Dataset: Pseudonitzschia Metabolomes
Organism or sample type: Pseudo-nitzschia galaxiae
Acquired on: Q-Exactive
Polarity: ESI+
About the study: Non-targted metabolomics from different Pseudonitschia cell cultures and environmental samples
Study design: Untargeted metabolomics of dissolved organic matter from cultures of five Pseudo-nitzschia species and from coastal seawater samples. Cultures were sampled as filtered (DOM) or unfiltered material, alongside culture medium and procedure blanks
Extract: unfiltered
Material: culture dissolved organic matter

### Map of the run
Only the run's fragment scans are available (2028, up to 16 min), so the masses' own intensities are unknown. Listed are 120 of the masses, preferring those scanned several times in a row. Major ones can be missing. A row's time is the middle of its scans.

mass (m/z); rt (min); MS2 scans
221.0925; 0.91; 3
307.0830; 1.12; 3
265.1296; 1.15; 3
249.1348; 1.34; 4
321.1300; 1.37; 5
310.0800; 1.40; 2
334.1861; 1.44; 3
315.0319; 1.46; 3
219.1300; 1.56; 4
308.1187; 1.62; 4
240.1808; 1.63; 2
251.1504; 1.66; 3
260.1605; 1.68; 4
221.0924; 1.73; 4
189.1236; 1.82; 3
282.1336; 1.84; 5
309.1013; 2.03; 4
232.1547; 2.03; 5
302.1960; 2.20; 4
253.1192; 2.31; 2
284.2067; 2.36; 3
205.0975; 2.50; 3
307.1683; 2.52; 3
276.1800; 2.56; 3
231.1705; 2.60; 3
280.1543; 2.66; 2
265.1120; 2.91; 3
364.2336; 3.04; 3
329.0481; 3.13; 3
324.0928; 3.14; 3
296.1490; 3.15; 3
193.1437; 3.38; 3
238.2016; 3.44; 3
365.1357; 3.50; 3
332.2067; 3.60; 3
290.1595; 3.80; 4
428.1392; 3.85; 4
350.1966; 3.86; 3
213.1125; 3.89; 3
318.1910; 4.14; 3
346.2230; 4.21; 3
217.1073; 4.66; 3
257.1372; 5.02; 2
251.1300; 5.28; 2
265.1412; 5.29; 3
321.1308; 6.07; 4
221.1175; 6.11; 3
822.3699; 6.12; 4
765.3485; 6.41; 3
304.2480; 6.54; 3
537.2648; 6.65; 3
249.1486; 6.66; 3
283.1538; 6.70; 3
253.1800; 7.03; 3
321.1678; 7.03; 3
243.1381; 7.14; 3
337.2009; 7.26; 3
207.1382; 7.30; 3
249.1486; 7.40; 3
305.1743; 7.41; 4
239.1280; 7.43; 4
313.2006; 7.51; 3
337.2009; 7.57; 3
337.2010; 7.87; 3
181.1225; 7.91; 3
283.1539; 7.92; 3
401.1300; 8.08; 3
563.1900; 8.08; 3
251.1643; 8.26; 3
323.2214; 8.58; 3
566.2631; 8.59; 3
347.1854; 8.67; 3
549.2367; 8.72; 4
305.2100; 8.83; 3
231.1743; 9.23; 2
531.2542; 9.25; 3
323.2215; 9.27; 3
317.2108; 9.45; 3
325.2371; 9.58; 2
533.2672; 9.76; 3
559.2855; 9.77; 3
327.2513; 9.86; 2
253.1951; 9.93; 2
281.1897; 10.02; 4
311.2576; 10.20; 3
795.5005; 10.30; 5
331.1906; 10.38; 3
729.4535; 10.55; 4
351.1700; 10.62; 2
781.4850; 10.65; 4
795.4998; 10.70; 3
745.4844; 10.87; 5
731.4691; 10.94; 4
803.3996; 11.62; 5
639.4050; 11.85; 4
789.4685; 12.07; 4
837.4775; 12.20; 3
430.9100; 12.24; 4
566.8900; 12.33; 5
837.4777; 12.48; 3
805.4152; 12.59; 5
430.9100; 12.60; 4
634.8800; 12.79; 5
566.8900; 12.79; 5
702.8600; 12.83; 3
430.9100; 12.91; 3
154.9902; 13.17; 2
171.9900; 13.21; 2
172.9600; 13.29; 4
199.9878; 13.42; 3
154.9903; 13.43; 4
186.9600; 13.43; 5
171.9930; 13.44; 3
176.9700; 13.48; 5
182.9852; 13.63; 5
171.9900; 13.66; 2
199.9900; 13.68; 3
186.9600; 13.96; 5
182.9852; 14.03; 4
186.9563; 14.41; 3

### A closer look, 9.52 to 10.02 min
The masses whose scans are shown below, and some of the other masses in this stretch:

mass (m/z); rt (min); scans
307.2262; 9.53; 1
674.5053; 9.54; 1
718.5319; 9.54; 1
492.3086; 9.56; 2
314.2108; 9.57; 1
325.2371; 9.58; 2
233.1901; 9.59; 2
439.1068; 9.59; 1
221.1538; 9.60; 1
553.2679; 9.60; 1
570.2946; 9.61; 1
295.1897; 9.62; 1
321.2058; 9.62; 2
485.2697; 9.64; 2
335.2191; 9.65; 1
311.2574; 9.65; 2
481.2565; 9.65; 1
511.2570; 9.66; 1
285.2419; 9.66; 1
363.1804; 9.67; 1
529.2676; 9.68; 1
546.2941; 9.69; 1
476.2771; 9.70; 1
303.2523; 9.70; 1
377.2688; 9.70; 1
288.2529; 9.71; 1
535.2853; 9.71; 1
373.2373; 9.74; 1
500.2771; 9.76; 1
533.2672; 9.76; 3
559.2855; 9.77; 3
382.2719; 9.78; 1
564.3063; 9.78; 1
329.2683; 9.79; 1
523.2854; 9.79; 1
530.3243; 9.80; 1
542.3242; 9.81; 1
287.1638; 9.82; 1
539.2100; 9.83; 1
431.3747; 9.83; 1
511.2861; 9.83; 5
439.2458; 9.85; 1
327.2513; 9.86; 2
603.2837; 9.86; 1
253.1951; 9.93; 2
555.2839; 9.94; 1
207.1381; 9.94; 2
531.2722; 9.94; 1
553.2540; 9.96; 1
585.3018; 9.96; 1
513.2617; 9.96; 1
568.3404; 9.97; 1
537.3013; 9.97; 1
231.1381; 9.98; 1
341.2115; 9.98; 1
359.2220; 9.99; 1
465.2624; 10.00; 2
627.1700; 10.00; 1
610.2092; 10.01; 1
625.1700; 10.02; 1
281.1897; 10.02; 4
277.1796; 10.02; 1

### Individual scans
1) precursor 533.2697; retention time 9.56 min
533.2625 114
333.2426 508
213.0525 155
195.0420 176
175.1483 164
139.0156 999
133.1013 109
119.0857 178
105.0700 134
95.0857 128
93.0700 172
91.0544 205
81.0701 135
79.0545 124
Small ions: 133.1013 C10H13+, 119.0857 C9H11+, 105.0700 C8H9+, 95.0857 C7H11+, 93.0700 C7H9+, 91.0544 C7H7+, 81.0701 C6H9+, 79.0545 C6H7+. Possible markers: 91.0544 (benzyl or tropylium). Candidate ion formulas, none certain: C26H46O7PS+ 0.09. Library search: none.

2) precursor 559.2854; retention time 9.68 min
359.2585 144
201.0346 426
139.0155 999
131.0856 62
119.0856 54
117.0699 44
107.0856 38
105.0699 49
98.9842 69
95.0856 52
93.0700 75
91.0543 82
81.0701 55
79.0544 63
Best ion formula, uncertain: C28H48O7PS+.
Peaks: 79.0544: C6H7+; 81.0701: C6H9+; 91.0543: C7H7+; 93.0700: C7H9+; 95.0856: C7H11+; 98.9842: H4O4P+; 105.0699: C8H9+; 117.0699: C9H9+; 119.0856: C9H11+; 131.0856: C10H11+; 139.0155: C3H8O4P+; 359.2585: C23H35O3+

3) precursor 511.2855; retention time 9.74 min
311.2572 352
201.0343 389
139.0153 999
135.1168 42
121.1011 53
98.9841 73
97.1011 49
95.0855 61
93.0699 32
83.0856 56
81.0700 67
Small ions: 121.1011 C9H13+, 95.0855 C7H11+, 83.0856 C6H11+, 81.0700 C6H9+. No formula scored well. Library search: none.

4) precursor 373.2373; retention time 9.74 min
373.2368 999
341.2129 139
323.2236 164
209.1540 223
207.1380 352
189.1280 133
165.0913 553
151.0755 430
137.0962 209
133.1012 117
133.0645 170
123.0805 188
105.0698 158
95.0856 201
Composition C23H33O4+; not identified further.
Peaks: 95.0856: C7H11+; 105.0698: C8H9+; 123.0805: C8H11O+; 133.0645: C9H9O+; 133.1012: C10H13+; 137.0962: C9H13O+; 151.0755: C9H11O2+; 165.0913: C10H13O2+; 189.1280: C13H17O+ (C10H16O3 lost); 207.1380: C13H19O2+ (C10H14O2 lost); 209.1540: C13H21O2+ (C10H12O2 lost); 341.2129: C22H29O3+ (CH4O lost); 373.2368: C23H33O4+ precursor

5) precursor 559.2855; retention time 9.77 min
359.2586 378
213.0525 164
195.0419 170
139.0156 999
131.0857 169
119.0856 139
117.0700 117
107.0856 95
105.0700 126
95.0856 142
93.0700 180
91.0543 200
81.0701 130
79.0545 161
Best ion formula, uncertain: C28H48O7PS+.
Peaks: 79.0545: C6H7+; 81.0701: C6H9+; 91.0543: C7H7+; 93.0700: C7H9+; 95.0856: C7H11+; 105.0700: C8H9+; 107.0856: C8H11+; 117.0700: C9H9+; 119.0856: C9H11+; 131.0857: C10H11+; 139.0156: C3H8O4P+; 195.0419: C6H12O5P+; 213.0525: C6H14O6P+; 359.2586: C23H35O3+

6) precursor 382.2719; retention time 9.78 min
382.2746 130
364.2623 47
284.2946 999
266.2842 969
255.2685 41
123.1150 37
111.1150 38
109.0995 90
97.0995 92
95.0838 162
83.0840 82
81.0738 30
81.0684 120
Composition C18H41NO5P+; not identified further. This scan alone may not settle the call.

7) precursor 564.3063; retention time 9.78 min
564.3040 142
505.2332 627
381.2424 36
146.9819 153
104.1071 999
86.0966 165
Tentatively the lipid LPC 20:5 (C28H48NO7P, [M+Na]+).
Peaks: 86.0966: C5H12N+; 104.1071: C5H14NO+; 146.9819: C2H5NaO4P+; 505.2332: C25H39NaO7P+ (C3H9N lost); 564.3040: C28H48NNaO7P+ precursor

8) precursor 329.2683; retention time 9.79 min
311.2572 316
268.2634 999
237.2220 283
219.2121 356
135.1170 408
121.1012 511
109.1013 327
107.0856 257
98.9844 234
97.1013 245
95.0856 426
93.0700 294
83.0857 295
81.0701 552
Composition C19H37O4+; not identified further.
Peaks: 81.0701: C6H9+; 83.0857: C6H11+; 93.0700: C7H9+; 95.0856: C7H11+; 97.1013: C7H13+; 107.0856: C8H11+; 109.1013: C8H13+; 121.1012: C9H13+; 135.1170: C10H15+; 237.2220: C16H29O+ (C3H8O3 lost)

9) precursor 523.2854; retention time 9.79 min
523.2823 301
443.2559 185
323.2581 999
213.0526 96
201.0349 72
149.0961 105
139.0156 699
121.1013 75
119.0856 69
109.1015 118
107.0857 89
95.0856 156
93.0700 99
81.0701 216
Small ions: 149.0961 C10H13O+, 121.1013 C9H13+, 119.0856 C9H11+, 109.1015 C8H13+, 107.0857 C8H11+, 95.0856 C7H11+, 93.0700 C7H9+, 81.0701 C6H9+. No formula scored well. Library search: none.

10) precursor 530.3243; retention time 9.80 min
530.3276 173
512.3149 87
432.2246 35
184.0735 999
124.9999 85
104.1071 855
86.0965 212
Lipid: LPC 19:4 (C27H48NO7P, [M+H]+).
Peaks: 86.0965: C5H12N+; 104.1071: C5H14NO+; 124.9999: C2H6O4P+; 184.0735: C5H15NO4P+; 512.3149: C27H47NO6P+ (H2O lost); 530.3276: C27H49NO7P+ precursor

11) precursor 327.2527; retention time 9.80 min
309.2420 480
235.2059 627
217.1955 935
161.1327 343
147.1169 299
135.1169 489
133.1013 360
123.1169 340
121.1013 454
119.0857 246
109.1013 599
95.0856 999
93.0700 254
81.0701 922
Tentatively the lipid MG 16:2 (C19H34O4, [M+H]+).
Peaks: 81.0701: C6H9+; 93.0700: C7H9+; 95.0856: C7H11+; 109.1013: C8H13+; 119.0857: C9H11+; 121.1013: C9H13+; 123.1169: C9H15+; 133.1013: C10H13+; 135.1169: C10H15+ (C9H20O4 lost); 147.1169: C11H15+; 161.1327: C12H17+; 217.1955: C16H25+; 235.2059: C16H27O+ (C3H8O3 lost); 309.2420: C19H33O3+ (H2O lost)

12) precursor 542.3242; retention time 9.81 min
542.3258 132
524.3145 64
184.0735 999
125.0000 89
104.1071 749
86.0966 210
Appears at about the same time as scan 7, and together they fit one molecule, C28H48NO7P, as [M+Na]+ there and [M+H]+ here. Fragments are those of a lysophosphatidylcholine. Mass fits LPC 20:5, C28H48NO7P, as [M+H]+.
Peaks: 86.0966: C5H12N+; 104.1071: C5H14NO+; 125.0000: C2H6O4P+; 184.0735: C5H15NO4P+; 524.3145: C28H47NO6P+ (H2O lost); 542.3258: C28H49NO7P+ precursor

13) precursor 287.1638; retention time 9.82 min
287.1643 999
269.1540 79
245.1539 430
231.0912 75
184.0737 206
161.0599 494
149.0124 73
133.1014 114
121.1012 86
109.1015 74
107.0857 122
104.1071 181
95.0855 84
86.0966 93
Losses from the precursor: H2O to 269.1540, C2H2O to 245.1539. Small ions: 133.1014 C10H13+, 121.1012 C9H13+, 109.1015 C8H13+, 107.0857 C8H11+, 104.1071 C5H14NO+, 95.0855 C7H11+, 86.0966 C5H12N+. Possible markers: 104.1071 (choline). No formula scored well. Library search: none.

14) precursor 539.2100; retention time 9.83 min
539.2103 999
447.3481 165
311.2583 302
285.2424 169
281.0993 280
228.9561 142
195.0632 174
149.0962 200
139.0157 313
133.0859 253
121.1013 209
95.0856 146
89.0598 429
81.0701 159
Best ion formula, uncertain: C24H36NaO12+. This scan alone may not settle the call.
Peaks: 81.0701: C6H9+; 89.0598: C4H9O2+; 95.0856: C7H11+; 121.1013: C9H13+; 133.0859: C6H13O3+; 149.0962: C10H13O+; 195.0632: C8H12NaO4+; 281.0993: C12H18NaO6+; 285.2424: C17H33O3+; 539.2103: C24H36NaO12+ precursor

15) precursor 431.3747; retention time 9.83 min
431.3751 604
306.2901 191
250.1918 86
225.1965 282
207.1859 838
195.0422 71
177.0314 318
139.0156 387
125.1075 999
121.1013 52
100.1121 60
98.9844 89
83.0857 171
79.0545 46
Likely formula C26H46N4O ([M+H]+, ion C26H47N4O+).
Ranked candidates for C26H46N4O [M+H]+: 1,3-dicyclohexyl-1-(N,N'-dicyclohexylcarbamimidoyl)urea, O=C(NC1CCCCC1)N(C(=NC1CCCCC1)NC1CCCCC1)C1CCCCC1 52%; C1CCC(N=C(NC2CCCCC2)OC(=NC2CCCCC2)NC2CCCCC2)CC1 5%; something else 43%
Peaks: 79.0545: C6H7+; 83.0857: C6H11+; 100.1121: C6H14N+; 121.1013: C9H13+; 125.1075: C7H13N2+; 207.1859: C13H23N2+; 225.1965: C13H25N2O+; 250.1918: C14H24N3O+ (C12H23N lost); 306.2901: C19H36N3+ (C7H11NO lost); 431.3751: C26H47N4O+ precursor

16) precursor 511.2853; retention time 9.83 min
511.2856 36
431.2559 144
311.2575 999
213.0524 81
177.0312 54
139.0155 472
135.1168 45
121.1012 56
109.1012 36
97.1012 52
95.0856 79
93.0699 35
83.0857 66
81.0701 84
Small ions: 121.1012 C9H13+, 97.1012 C7H13+, 95.0856 C7H11+, 83.0857 C6H11+, 81.0701 C6H9+. No formula scored well. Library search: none.

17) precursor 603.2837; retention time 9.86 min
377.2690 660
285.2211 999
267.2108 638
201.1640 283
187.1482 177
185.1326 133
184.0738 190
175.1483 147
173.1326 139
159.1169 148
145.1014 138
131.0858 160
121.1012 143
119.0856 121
Tentatively the lipid SQMG 20:5 (C29H46O11S, [M+H]+).
Peaks: 119.0856: C9H11+; 121.1012: C9H13+; 131.0858: C10H11+; 145.1014: C11H13+; 159.1169: C12H15+; 173.1326: C13H17+; 175.1483: C13H19+; 185.1326: C14H17+; 187.1482: C14H19+; 201.1640: C15H21+; 267.2108: C20H27+; 285.2211: C20H29O+; 377.2690: C23H37O4+

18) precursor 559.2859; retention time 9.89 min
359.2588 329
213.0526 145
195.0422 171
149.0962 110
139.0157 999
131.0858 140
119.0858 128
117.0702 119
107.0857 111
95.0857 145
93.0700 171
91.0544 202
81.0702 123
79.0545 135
Best ion formula, uncertain: C28H48O7PS+.
Peaks: 79.0545: C6H7+; 81.0702: C6H9+; 91.0544: C7H7+; 93.0700: C7H9+; 95.0857: C7H11+; 107.0857: C8H11+; 117.0702: C9H9+; 119.0858: C9H11+; 131.0858: C10H11+; 139.0157: C3H8O4P+; 149.0962: C10H13O+; 195.0422: C6H12O5P+; 213.0526: C6H14O6P+; 359.2588: C23H35O3+

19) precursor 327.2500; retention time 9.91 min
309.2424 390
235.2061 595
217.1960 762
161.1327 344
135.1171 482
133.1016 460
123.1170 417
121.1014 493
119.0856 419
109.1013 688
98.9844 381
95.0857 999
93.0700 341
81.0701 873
Small ions: 123.1170 C9H15+, 121.1014 C9H13+, 119.0856 C9H11+, 109.1013 C8H13+, 95.0857 C7H11+, 93.0700 C7H9+, 81.0701 C6H9+. No formula scored well. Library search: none. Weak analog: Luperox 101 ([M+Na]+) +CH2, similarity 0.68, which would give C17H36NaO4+.

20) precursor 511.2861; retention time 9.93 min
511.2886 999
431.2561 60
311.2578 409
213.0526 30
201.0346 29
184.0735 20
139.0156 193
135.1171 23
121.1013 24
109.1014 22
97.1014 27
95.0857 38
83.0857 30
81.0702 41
Small ions: 135.1171 C10H15+, 121.1013 C9H13+, 109.1014 C8H13+, 97.1014 C7H13+, 95.0857 C7H11+, 83.0857 C6H11+, 81.0702 C6H9+. No formula scored well. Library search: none.

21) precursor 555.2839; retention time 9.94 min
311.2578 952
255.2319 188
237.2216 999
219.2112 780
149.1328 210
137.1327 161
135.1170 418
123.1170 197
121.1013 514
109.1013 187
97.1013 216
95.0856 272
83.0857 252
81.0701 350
Likely formula C25H46O11S ([M+H]+, ion C25H47O11S+). Class: Glycerolipids.
Peaks: 81.0701: C6H9+; 83.0857: C6H11+; 95.0856: C7H11+; 97.1013: C7H13+; 109.1013: C8H13+; 121.1013: C9H13+; 123.1170: C9H15+; 135.1170: C10H15+; 137.1327: C10H17+; 149.1328: C11H17+; 219.2112: C16H27+; 237.2216: C16H29O+; 255.2319: C16H31O2+; 311.2578: C19H35O3+

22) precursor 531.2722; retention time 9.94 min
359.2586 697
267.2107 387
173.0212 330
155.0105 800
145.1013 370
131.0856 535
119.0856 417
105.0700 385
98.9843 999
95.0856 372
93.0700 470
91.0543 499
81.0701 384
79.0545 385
Tentatively the lipid LPG 20:5 (C26H43O9P, [M+H]+).
Peaks: 79.0545: C6H7+; 81.0701: C6H9+; 91.0543: C7H7+; 93.0700: C7H9+; 95.0856: C7H11+; 98.9843: H4O4P+; 105.0700: C8H9+; 119.0856: C9H11+; 131.0856: C10H11+; 145.1013: C11H13+; 155.0105: C3H8O5P+; 173.0212: C3H10O6P+; 267.2107: C20H27+; 359.2586: C23H35O3+ (C3H9O6P lost)

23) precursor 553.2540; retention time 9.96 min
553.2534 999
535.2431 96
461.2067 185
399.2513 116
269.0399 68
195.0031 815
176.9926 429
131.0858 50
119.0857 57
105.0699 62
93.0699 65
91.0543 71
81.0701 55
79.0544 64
Appears at about the same time as scan 22, and together they fit one molecule, C26H43O9P, as [M+H]+ there and [M+Na]+ here. Likely the lipid LPG 20:5 (C26H43O9P, [M+Na]+).
Peaks: 79.0544: C6H7+; 81.0701: C6H9+; 91.0543: C7H7+; 93.0699: C7H9+; 105.0699: C8H9+; 119.0857: C9H11+; 131.0858: C10H11+; 176.9926: C3H7NaO5P+; 195.0031: C3H9NaO6P+; 461.2067: C23H35NaO6P+ (C3H8O3 lost); 535.2431: C26H41NaO8P+ (H2O lost); 553.2534: C26H43NaO9P+ precursor

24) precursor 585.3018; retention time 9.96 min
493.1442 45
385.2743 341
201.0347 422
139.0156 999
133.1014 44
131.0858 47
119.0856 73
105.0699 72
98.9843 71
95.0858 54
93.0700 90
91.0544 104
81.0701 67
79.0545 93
Small ions: 119.0856 C9H11+, 105.0699 C8H9+, 95.0858 C7H11+, 93.0700 C7H9+, 91.0544 C7H7+, 81.0701 C6H9+, 79.0545 C6H7+. No formula scored well. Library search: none.

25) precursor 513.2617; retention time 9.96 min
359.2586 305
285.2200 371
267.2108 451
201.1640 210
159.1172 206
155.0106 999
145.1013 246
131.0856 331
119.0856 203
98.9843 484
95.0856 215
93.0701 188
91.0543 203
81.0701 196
Comes out with scan 22, and together they fit one molecule, C26H43O9P, as [M+H]+ there and [M+H-H2O]+ here. That would make the ion C26H42O8P+.
Peaks: 81.0701: C6H9+; 91.0543: C7H7+; 93.0701: C7H9+; 95.0856: C7H11+; 98.9843: H4O4P+; 119.0856: C9H11+; 131.0856: C10H11+; 145.1013: C11H13+; 155.0106: C3H8O5P+; 159.1172: C12H15+; 201.1640: C15H21+; 267.2108: C20H27+; 359.2586: C23H35O3+ (C3H7O5P lost)

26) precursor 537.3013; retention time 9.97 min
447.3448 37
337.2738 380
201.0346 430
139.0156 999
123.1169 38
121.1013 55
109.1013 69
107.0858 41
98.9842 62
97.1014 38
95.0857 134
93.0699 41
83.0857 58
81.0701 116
Candidate ion formulas, none certain: C26H50O7PS+ 0.72. Top candidate: [M+H]+ of C26H49O7PS. Assuming C26H50O7PS+: peaks explained: 337.2738 C21H37O3+, 139.0156 C3H8O4P+, 121.1013 C9H13+, 109.1013 C8H13+, 107.0858 C8H11+, 98.9842 H4O4P+, 95.0857 C7H11+, 93.0699 C7H9+, 83.0857 C6H11+, 81.0701 C6H9+. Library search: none.

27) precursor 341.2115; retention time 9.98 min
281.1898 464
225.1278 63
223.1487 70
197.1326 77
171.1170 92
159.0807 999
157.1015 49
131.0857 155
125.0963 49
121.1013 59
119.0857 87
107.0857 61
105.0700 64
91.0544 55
Composition C22H29O3+; not identified further.
Peaks: 91.0544: C7H7+; 105.0700: C8H9+; 107.0857: C8H11+; 119.0857: C9H11+; 121.1013: C9H13+; 125.0963: C8H13O+; 131.0857: C10H11+; 157.1015: C12H13+ (C10H16O3 lost); 159.0807: C11H11O+ (C11H18O2 lost); 171.1170: C13H15+ (C9H14O3 lost); 197.1326: C15H17+ (C7H12O3 lost); 223.1487: C17H19+ (C5H10O3 lost); 225.1278: C16H17O+ (C6H12O2 lost); 281.1898: C20H25O+ (C2H4O2 lost)

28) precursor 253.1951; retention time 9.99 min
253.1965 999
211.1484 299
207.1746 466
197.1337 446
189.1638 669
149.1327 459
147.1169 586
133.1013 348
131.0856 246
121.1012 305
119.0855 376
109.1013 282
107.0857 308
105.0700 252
Best ion formula, uncertain: C19H25+.
Peaks: 105.0700: C8H9+ (C11H16 lost); 107.0857: C8H11+ (C11H14 lost); 109.1013: C8H13+ (C11H12 lost); 119.0855: C9H11+ (C10H14 lost); 121.1012: C9H13+ (C10H12 lost); 131.0856: C10H11+ (C9H14 lost); 133.1013: C10H13+ (C9H12 lost); 147.1169: C11H15+ (C8H10 lost); 149.1327: C11H17+ (C8H8 lost); 189.1638: C14H21+ (C5H4 lost); 197.1337: C15H17+ (C4H8 lost); 211.1484: C16H19+ (C3H6 lost); 253.1965: C19H25+ precursor

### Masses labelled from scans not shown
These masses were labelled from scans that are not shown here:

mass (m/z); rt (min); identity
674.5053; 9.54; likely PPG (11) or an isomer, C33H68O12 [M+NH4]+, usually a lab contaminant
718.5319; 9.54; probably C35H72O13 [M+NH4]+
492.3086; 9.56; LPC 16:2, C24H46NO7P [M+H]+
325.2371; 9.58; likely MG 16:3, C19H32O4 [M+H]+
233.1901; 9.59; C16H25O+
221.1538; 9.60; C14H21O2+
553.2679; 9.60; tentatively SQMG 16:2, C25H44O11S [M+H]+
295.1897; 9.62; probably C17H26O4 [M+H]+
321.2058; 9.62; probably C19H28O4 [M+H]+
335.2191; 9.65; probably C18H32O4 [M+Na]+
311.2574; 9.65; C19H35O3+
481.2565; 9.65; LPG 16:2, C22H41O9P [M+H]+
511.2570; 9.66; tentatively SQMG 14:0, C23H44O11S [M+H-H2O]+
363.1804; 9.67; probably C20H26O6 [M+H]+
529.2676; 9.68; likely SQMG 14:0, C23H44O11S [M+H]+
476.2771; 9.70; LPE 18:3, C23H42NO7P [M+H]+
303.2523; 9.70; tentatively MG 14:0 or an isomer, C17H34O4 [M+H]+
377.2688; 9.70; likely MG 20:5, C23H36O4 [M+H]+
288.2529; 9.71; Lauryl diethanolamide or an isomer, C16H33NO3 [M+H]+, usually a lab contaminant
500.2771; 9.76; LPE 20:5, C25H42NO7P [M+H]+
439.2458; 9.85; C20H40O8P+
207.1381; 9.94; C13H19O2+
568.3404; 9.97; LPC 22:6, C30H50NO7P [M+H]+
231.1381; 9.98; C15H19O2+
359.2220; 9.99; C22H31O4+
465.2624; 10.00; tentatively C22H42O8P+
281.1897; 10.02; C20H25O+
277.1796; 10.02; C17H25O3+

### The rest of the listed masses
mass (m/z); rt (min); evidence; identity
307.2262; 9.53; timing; probably [M+H-H2O]+ of the molecule that gives 325.2371 (likely MG 16:3)
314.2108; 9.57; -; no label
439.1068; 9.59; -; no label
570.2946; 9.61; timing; probably [M+NH4]+ of the molecule that gives 553.2679 (tentatively SQMG 16:2)
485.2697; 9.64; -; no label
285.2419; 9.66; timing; probably [M+H-H2O]+ of the molecule that gives 303.2523 (tentatively MG 14:0 or an isomer)
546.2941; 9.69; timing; probably [M+NH4]+ of the molecule that gives 529.2676 (likely SQMG 14:0)
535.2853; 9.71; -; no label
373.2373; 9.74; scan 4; C23H33O4+
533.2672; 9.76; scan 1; no label
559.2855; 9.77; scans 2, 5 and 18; tentatively C28H48O7PS+
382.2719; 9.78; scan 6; probably C18H41NO5P+
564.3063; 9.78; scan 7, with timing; probably [M+Na]+ of the molecule that gives 542.3242 (LPC 20:5)
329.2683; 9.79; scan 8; C19H37O4+
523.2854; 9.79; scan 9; no label
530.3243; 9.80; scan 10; LPC 19:4, C27H48NO7P [M+H]+
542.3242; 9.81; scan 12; LPC 20:5, C28H48NO7P [M+H]+
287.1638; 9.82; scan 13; no label
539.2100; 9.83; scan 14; tentatively C24H36NaO12+
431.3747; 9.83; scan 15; probably C26H46N4O [M+H]+
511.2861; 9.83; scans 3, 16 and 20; no label
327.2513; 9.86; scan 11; tentatively MG 16:2, C19H34O4 [M+H]+
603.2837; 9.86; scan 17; tentatively SQMG 20:5, C29H46O11S [M+H]+
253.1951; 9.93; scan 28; tentatively C19H25+
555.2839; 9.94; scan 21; probably C25H46O11S [M+H]+
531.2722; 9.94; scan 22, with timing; probably [M+H]+ of the molecule that gives 553.2540 (likely LPG 20:5)
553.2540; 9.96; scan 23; likely LPG 20:5, C26H43O9P [M+Na]+
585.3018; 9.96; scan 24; no label
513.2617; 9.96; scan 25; tentatively C26H42O8P+
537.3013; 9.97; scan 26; no label
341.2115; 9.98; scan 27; C22H29O3+
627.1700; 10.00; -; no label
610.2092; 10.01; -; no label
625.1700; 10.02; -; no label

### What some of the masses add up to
- At 9.58 min, 2 masses probably come from one molecule, likely MG 16:3 (C19H32O4): 325.2371 [M+H]+ and 307.2262 [M+H-H2O]+.
- At 9.60 min, 2 masses probably come from one molecule, tentatively SQMG 16:2 (C25H44O11S): 553.2679 [M+H]+ and 570.2946 [M+NH4]+.
- At 9.68 min, 2 masses probably come from one molecule, likely SQMG 14:0 (C23H44O11S): 529.2676 [M+H]+ and 546.2941 [M+NH4]+.
- At 9.70 min, 2 masses probably come from one molecule, tentatively MG 14:0 or an isomer (C17H34O4): 303.2523 [M+H]+ and 285.2419 [M+H-H2O]+.
- At 9.81 min, 2 masses probably come from one molecule, LPC 20:5 (C28H48NO7P): 542.3242 [M+H]+ and 564.3063 [M+Na]+.
- At 9.96 min, 2 masses probably come from one molecule, likely LPG 20:5 (C26H43O9P): 553.2540 [M+Na]+ and 531.2722 [M+H]+.